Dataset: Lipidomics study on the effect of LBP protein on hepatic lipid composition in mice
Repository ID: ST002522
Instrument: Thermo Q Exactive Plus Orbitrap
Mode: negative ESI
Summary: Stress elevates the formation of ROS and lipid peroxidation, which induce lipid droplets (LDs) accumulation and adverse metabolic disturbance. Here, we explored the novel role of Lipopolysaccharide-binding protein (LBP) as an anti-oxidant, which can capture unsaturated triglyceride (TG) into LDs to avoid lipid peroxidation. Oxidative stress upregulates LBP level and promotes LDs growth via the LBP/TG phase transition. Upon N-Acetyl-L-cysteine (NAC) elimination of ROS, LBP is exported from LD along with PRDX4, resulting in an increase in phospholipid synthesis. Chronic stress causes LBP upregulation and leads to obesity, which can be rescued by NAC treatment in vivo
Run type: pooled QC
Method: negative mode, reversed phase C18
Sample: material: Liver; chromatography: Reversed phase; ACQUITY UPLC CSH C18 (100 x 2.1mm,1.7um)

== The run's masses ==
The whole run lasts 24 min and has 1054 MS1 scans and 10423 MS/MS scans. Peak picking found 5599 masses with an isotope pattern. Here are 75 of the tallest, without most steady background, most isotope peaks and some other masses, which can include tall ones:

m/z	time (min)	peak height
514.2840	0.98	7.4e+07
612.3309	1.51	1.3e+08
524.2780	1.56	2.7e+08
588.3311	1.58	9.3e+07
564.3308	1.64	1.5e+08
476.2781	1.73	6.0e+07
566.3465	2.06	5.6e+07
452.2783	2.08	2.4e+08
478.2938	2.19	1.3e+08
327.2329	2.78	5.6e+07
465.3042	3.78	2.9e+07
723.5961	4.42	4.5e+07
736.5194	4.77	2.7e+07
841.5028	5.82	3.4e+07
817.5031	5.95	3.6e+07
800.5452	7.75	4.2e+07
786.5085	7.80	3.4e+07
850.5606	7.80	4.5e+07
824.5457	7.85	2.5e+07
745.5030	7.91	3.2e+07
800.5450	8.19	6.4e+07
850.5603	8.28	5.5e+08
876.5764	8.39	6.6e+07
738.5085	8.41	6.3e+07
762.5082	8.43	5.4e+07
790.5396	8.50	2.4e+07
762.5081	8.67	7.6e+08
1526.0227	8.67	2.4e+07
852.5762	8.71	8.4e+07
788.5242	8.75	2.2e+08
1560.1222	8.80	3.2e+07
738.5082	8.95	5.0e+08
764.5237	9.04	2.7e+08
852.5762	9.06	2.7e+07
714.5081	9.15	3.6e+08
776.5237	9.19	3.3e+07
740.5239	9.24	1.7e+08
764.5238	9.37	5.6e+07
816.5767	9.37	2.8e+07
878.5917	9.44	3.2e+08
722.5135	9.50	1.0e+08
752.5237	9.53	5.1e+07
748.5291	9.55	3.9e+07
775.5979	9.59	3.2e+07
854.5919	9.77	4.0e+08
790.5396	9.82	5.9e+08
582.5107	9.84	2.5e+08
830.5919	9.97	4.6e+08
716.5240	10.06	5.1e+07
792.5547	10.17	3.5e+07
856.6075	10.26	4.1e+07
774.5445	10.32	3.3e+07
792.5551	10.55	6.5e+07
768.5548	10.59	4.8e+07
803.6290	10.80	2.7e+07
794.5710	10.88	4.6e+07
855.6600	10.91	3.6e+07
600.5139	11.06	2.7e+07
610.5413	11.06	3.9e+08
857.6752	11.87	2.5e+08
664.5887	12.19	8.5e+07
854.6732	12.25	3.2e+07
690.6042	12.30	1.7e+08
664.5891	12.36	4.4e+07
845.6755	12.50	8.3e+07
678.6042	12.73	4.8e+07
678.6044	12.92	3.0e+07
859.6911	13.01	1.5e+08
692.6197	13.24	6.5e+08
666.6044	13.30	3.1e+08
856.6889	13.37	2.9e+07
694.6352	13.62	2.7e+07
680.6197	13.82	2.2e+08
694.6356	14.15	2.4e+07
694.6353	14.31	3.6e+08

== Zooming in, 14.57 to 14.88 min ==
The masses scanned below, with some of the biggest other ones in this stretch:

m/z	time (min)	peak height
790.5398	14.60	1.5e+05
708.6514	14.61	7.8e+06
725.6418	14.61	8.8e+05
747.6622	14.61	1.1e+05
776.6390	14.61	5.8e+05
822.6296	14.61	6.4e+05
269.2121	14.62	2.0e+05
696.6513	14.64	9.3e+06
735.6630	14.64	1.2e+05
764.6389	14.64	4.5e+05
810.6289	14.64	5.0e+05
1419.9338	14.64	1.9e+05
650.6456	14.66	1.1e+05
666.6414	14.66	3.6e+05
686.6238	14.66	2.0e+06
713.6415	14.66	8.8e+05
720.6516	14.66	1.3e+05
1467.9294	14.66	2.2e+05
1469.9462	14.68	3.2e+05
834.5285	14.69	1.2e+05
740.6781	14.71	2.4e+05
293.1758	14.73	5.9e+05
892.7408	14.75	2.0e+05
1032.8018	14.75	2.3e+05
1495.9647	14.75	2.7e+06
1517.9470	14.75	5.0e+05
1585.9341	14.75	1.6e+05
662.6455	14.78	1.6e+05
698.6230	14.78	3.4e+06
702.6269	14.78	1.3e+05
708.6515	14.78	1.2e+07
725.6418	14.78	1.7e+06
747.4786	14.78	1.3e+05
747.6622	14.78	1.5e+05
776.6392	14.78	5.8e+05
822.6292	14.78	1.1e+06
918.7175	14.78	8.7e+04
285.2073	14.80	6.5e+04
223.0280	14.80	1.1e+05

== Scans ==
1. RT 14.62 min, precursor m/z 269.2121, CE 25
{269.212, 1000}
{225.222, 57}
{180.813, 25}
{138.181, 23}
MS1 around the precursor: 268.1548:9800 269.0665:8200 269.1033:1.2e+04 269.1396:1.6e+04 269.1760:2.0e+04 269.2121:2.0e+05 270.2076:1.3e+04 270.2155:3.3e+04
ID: Composition C16H29O3-; not identified further. Estimated probability 0.94.
Fragment ions: 225.222 = C15H29O- loss of CO2; 269.212 = C16H29O3- precursor

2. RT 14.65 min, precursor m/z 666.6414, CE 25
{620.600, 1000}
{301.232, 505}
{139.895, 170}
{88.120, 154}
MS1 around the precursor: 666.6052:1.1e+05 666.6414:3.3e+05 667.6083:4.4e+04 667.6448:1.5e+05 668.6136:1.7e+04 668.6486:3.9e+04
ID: Composition C42H84NO4-; not identified further. Estimated probability 0.95.
Fragment ions: 620.600 = C40H78NO3- loss of C2H6O

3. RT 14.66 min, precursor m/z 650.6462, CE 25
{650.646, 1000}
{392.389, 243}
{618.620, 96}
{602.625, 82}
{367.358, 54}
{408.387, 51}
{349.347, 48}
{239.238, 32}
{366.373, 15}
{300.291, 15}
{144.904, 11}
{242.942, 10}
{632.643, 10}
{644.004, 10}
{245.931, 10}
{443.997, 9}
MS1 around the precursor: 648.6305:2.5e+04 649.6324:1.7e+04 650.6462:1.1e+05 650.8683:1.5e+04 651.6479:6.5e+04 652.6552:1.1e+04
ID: Composition C42H84NO3-; not identified further. Estimated probability 1.00.
Fragment ions: 239.238 = C16H31O-; 300.291 = C18H38NO2-; 349.347 = C24H45O-; 366.373 = C24H48NO-; 367.358 = C24H47O2-; 392.389 = C26H50NO-; 602.625 = C41H80NO- loss of CH4O2; 618.620 = C41H80NO2- loss of CH4O; 650.646 = C42H84NO3- precursor

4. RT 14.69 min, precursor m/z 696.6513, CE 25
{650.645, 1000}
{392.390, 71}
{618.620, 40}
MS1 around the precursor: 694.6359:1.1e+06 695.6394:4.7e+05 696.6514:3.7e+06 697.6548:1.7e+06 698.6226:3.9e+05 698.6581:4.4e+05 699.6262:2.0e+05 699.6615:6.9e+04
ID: Appears at about the same time as scan 3, and the two masses fit one molecule, C42H85NO3, as [M-H]- there and [M+HCOO]- here. Tentative: Cer 42:0;O2 (C42H85NO3, [M+HCOO]-).
Fragment ions: 392.390 = C26H50NO-; 650.645 = C42H84NO3- loss of CH2O2

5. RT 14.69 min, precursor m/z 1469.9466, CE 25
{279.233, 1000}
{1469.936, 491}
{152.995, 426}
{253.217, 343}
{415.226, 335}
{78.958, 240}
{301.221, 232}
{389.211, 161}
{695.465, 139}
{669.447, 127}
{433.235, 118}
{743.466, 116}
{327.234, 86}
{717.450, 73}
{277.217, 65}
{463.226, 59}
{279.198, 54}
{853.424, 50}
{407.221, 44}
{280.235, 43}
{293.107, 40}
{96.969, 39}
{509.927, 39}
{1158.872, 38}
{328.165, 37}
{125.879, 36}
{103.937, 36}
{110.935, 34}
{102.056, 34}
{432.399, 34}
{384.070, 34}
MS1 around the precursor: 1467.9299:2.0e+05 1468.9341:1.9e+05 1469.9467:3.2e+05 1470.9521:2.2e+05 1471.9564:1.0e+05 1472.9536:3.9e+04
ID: A weak lead: CL 74:11, C83H140O17P2, [M-H]-. Estimated probability 0.56.
Fragment ions: 152.995 = C3H6O5P-; 253.217 = C16H29O2-; 277.217 = C18H29O2-; 279.233 = C18H31O2-; 293.107 = C12H23O4P2-; 389.211 = C26H29O3-; 407.221 = C19H36O7P-; 415.226 = C21H36O6P-; 433.235 = C21H38O7P-; 463.226 = C25H36O6P-; 1469.936 = C83H139O17P2- precursor

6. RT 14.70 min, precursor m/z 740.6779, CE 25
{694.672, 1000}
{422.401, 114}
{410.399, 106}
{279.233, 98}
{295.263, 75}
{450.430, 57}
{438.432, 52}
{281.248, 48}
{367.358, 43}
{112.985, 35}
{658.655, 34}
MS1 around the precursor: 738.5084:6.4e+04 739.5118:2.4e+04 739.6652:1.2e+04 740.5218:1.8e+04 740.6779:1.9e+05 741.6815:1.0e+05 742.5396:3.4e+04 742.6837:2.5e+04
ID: Composition C45H90NO6-; not identified further. Estimated probability 1.00.
Fragment ions: 279.233 = C18H31O2-; 281.248 = C18H33O2-; 295.263 = C19H35O2-; 367.358 = C24H47O2-; 410.399 = C26H52NO2-; 438.432 = C28H56NO2-; 450.430 = C29H56NO2-; 694.672 = C44H88NO4- loss of CH2O2

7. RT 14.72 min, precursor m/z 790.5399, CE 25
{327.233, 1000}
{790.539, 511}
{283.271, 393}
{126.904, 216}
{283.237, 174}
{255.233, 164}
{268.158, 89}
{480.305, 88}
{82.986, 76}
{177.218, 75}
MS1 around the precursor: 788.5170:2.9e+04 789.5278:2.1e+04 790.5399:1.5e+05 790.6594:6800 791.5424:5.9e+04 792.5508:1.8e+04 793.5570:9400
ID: [M-H]- of PE 40:6, C45H78NO8P. Estimated probability 0.90.
Fragment ions: 255.233 = C16H31O2-; 327.233 = C22H31O2-; 790.539 = C45H77NO8P- precursor

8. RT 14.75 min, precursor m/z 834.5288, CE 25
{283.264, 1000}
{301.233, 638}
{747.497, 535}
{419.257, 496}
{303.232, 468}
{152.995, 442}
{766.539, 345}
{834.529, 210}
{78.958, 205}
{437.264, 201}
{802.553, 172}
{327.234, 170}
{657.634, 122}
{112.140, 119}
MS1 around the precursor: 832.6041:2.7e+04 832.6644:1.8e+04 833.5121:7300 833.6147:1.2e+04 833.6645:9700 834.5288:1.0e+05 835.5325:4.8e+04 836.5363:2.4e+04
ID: PS 18:0_22:6, C46H78NO10P, [M-H]-; phosphatidylserine by its class-specific fragments.
Fragment ions: 78.958 = O3P-; 152.995 = C3H6O5P-; 283.264 = C18H35O2-; 303.232 = C20H31O2-; 419.257 = C21H40O6P-; 747.497 = C43H72O8P- loss of C3H5NO2; 834.529 = C46H77NO10P- precursor

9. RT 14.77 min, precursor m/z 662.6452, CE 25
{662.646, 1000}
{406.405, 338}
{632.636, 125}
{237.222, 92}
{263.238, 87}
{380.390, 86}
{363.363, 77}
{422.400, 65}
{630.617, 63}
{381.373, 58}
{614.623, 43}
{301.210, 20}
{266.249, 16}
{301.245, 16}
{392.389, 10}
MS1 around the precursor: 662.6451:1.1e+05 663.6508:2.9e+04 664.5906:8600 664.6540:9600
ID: Composition C43H84NO3-; not identified further. Estimated probability 1.00. Likely class: Sphingolipids.
Fragment ions: 237.222 = C16H29O-; 263.238 = C18H31O-; 266.249 = C17H32NO-; 363.363 = C25H47O-; 380.390 = C25H50NO-; 381.373 = C25H49O2-; 406.405 = C27H52NO-; 422.400 = C27H52NO2-; 614.623 = C42H80NO- loss of CH4O2; 630.617 = C42H80NO2- loss of CH4O; 632.636 = C42H82NO2- loss of CH2O; 662.646 = C43H84NO3- precursor

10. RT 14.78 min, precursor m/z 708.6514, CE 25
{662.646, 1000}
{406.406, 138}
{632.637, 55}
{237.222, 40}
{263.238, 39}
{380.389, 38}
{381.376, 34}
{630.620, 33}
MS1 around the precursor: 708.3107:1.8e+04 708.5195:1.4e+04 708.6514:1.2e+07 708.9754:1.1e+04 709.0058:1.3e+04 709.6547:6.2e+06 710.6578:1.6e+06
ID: Elutes with scan 9, and the two masses fit one molecule, C43H85NO3, as [M-H]- there and [M+HCOO]- here. So this ion is probably C44H86NO5-.
Fragment ions: 237.222 = C16H29O-; 406.406 = C27H52NO-; 662.646 = C43H84NO3- loss of CH2O2

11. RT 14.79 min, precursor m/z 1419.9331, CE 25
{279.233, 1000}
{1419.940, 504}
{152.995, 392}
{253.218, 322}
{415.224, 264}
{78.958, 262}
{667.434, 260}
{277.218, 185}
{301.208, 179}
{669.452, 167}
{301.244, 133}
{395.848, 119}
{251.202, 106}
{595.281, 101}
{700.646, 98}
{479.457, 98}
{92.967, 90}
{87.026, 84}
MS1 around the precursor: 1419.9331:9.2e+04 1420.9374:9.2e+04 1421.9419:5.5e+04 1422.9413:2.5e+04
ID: Ion formula probably C79H137O17P2-. Estimated probability 0.59. Likely class: Glycerophospholipids.
Fragment ions: 152.995 = C3H6O5P-; 251.202 = C16H27O2-; 253.218 = C16H29O2-; 279.233 = C18H31O2-; 415.224 = C21H36O6P-; 1419.940 = C79H137O17P2- precursor

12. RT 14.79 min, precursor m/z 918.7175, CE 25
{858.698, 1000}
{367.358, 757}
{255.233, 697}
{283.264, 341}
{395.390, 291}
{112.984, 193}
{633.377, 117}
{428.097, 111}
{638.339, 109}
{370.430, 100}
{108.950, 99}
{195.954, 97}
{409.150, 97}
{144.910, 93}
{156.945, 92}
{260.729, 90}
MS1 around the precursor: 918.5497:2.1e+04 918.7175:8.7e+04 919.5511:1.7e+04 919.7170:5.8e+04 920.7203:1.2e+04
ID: phosphatidylcholine; PC 42:0; C50H100NO8P; [M+HCOO]-.
Fragment ions: 255.233 = C16H31O2-; 283.264 = C18H35O2-; 367.358 = C24H47O2-; 858.698 = C49H97NO8P- loss of C2H4O2

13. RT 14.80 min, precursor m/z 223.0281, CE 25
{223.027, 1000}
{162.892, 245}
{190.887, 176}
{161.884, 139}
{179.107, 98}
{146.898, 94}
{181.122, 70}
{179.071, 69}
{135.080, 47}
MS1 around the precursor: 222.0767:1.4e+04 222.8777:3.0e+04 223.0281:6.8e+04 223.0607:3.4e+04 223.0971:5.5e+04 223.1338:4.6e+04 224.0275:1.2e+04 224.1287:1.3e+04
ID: Reads as inorganic or metal-containing ion. A better scan would help confirm this. Estimated probability 0.78. The spectrum may be mixed.

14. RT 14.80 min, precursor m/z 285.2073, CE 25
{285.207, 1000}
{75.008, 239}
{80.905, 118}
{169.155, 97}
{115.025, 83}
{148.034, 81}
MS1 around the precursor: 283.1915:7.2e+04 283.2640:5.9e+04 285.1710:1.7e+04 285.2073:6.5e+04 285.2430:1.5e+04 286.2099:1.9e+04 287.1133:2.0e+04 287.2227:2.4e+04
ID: Likely formula C16H30O4 ([M-H]-, ion C16H29O4-).

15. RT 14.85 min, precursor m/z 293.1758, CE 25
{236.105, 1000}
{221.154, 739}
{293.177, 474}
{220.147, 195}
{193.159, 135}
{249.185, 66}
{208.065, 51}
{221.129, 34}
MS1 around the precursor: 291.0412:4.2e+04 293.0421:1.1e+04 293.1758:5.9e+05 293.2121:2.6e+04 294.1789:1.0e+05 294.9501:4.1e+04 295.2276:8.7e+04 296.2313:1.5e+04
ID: Composition C17H25O4-; not identified further. Estimated probability 1.00.
Fragment ions: 193.159 = C13H21O- loss of C4H4O3; 220.147 = C14H20O2-•; 221.154 = C14H21O2- loss of C3H4O2; 236.105 = C13H16O4-•; 293.177 = C17H25O4- precursor

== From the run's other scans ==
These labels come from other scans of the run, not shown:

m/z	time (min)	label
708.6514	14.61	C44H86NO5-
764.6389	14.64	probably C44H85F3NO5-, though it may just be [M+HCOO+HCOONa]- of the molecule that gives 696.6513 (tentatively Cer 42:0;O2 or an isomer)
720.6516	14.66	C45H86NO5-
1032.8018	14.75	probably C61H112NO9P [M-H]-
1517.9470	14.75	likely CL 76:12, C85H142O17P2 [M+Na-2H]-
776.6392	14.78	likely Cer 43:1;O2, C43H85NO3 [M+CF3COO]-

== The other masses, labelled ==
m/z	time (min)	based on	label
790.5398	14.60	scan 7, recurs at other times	PE 40:6, C45H78NO8P [M-H]- (perhaps background, or a peak's tail)
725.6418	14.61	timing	probably [M+NO3]- of the molecule that gives 708.6514 (C43H85NO3)
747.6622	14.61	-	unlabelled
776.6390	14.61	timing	probably [M+HCOO+HCOONa]- of the molecule that gives 708.6514 (C43H85NO3)
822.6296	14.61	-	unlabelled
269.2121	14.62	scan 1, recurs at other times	C16H29O3- (perhaps background, or a peak's tail)
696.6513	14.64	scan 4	tentatively Cer 42:0;O2 or an isomer, C42H85NO3 [M+HCOO]-
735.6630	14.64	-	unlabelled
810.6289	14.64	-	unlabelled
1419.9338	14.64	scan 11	tentatively C79H137O17P2-
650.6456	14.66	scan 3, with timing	probably [M-H]- of the molecule that gives 696.6513 (tentatively Cer 42:0;O2 or an isomer)
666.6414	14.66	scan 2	C42H84NO4-
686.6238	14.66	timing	probably [M+Cl]- of the molecule that gives 696.6513 (tentatively Cer 42:0;O2 or an isomer)
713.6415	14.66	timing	probably [M+NO3]- of the molecule that gives 696.6513 (tentatively Cer 42:0;O2 or an isomer)
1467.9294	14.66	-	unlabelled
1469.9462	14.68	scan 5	tentatively CL 74:11, C83H140O17P2 [M-H]-
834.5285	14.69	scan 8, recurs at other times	PS 18:0_22:6, C46H78NO10P [M-H]- (perhaps background, or a peak's tail)
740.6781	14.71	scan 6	C45H90NO6-
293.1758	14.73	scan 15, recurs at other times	C17H25O4- (perhaps background, or a peak's tail)
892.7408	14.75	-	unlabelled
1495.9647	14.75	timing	probably [M-H]- of the molecule that gives 1517.9470 (likely CL 76:12)
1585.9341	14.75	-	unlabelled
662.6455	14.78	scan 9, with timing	probably [M-H]- of the molecule that gives 776.6392 (likely Cer 43:1;O2)
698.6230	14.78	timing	probably [M+Cl]- of the molecule that gives 776.6392 (likely Cer 43:1;O2)
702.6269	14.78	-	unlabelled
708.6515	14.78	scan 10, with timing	probably [M+HCOO]- of the molecule that gives 776.6392 (likely Cer 43:1;O2)
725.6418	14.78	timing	probably [M+NO3]- of the molecule that gives 776.6392 (likely Cer 43:1;O2)
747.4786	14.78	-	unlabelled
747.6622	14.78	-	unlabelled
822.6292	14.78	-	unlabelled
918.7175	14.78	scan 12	PC 42:0, C50H100NO8P [M+HCOO]-
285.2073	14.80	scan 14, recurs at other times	probably C16H30O4 [M-H]- (perhaps background, or a peak's tail)
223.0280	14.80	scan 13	probably an inorganic or metal-containing ion

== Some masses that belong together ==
- At 14.61 min, 3 masses probably come from one molecule, C43H85NO3: 708.6514 [M+HCOO]-, 725.6418 [M+NO3]- and 776.6390 [M+HCOO+HCOONa]-.
- At 14.64 min, 4 masses probably come from one molecule, tentatively Cer 42:0;O2 or an isomer (C42H85NO3): 696.6513 [M+HCOO]-, 650.6456 [M-H]-, 686.6238 [M+Cl]- and 713.6415 [M+NO3]-.
- At 14.75 min, 2 masses probably come from one molecule, likely CL 76:12 (C85H142O17P2): 1517.9470 [M+Na-2H]- and 1495.9647 [M-H]-.
- At 14.78 min, 5 masses probably come from one molecule, likely Cer 43:1;O2 (C43H85NO3): 776.6392 [M+CF3COO]-, 662.6455 [M-H]-, 708.6515 [M+HCOO]-, 698.6230 [M+Cl]- and 725.6418 [M+NO3]-.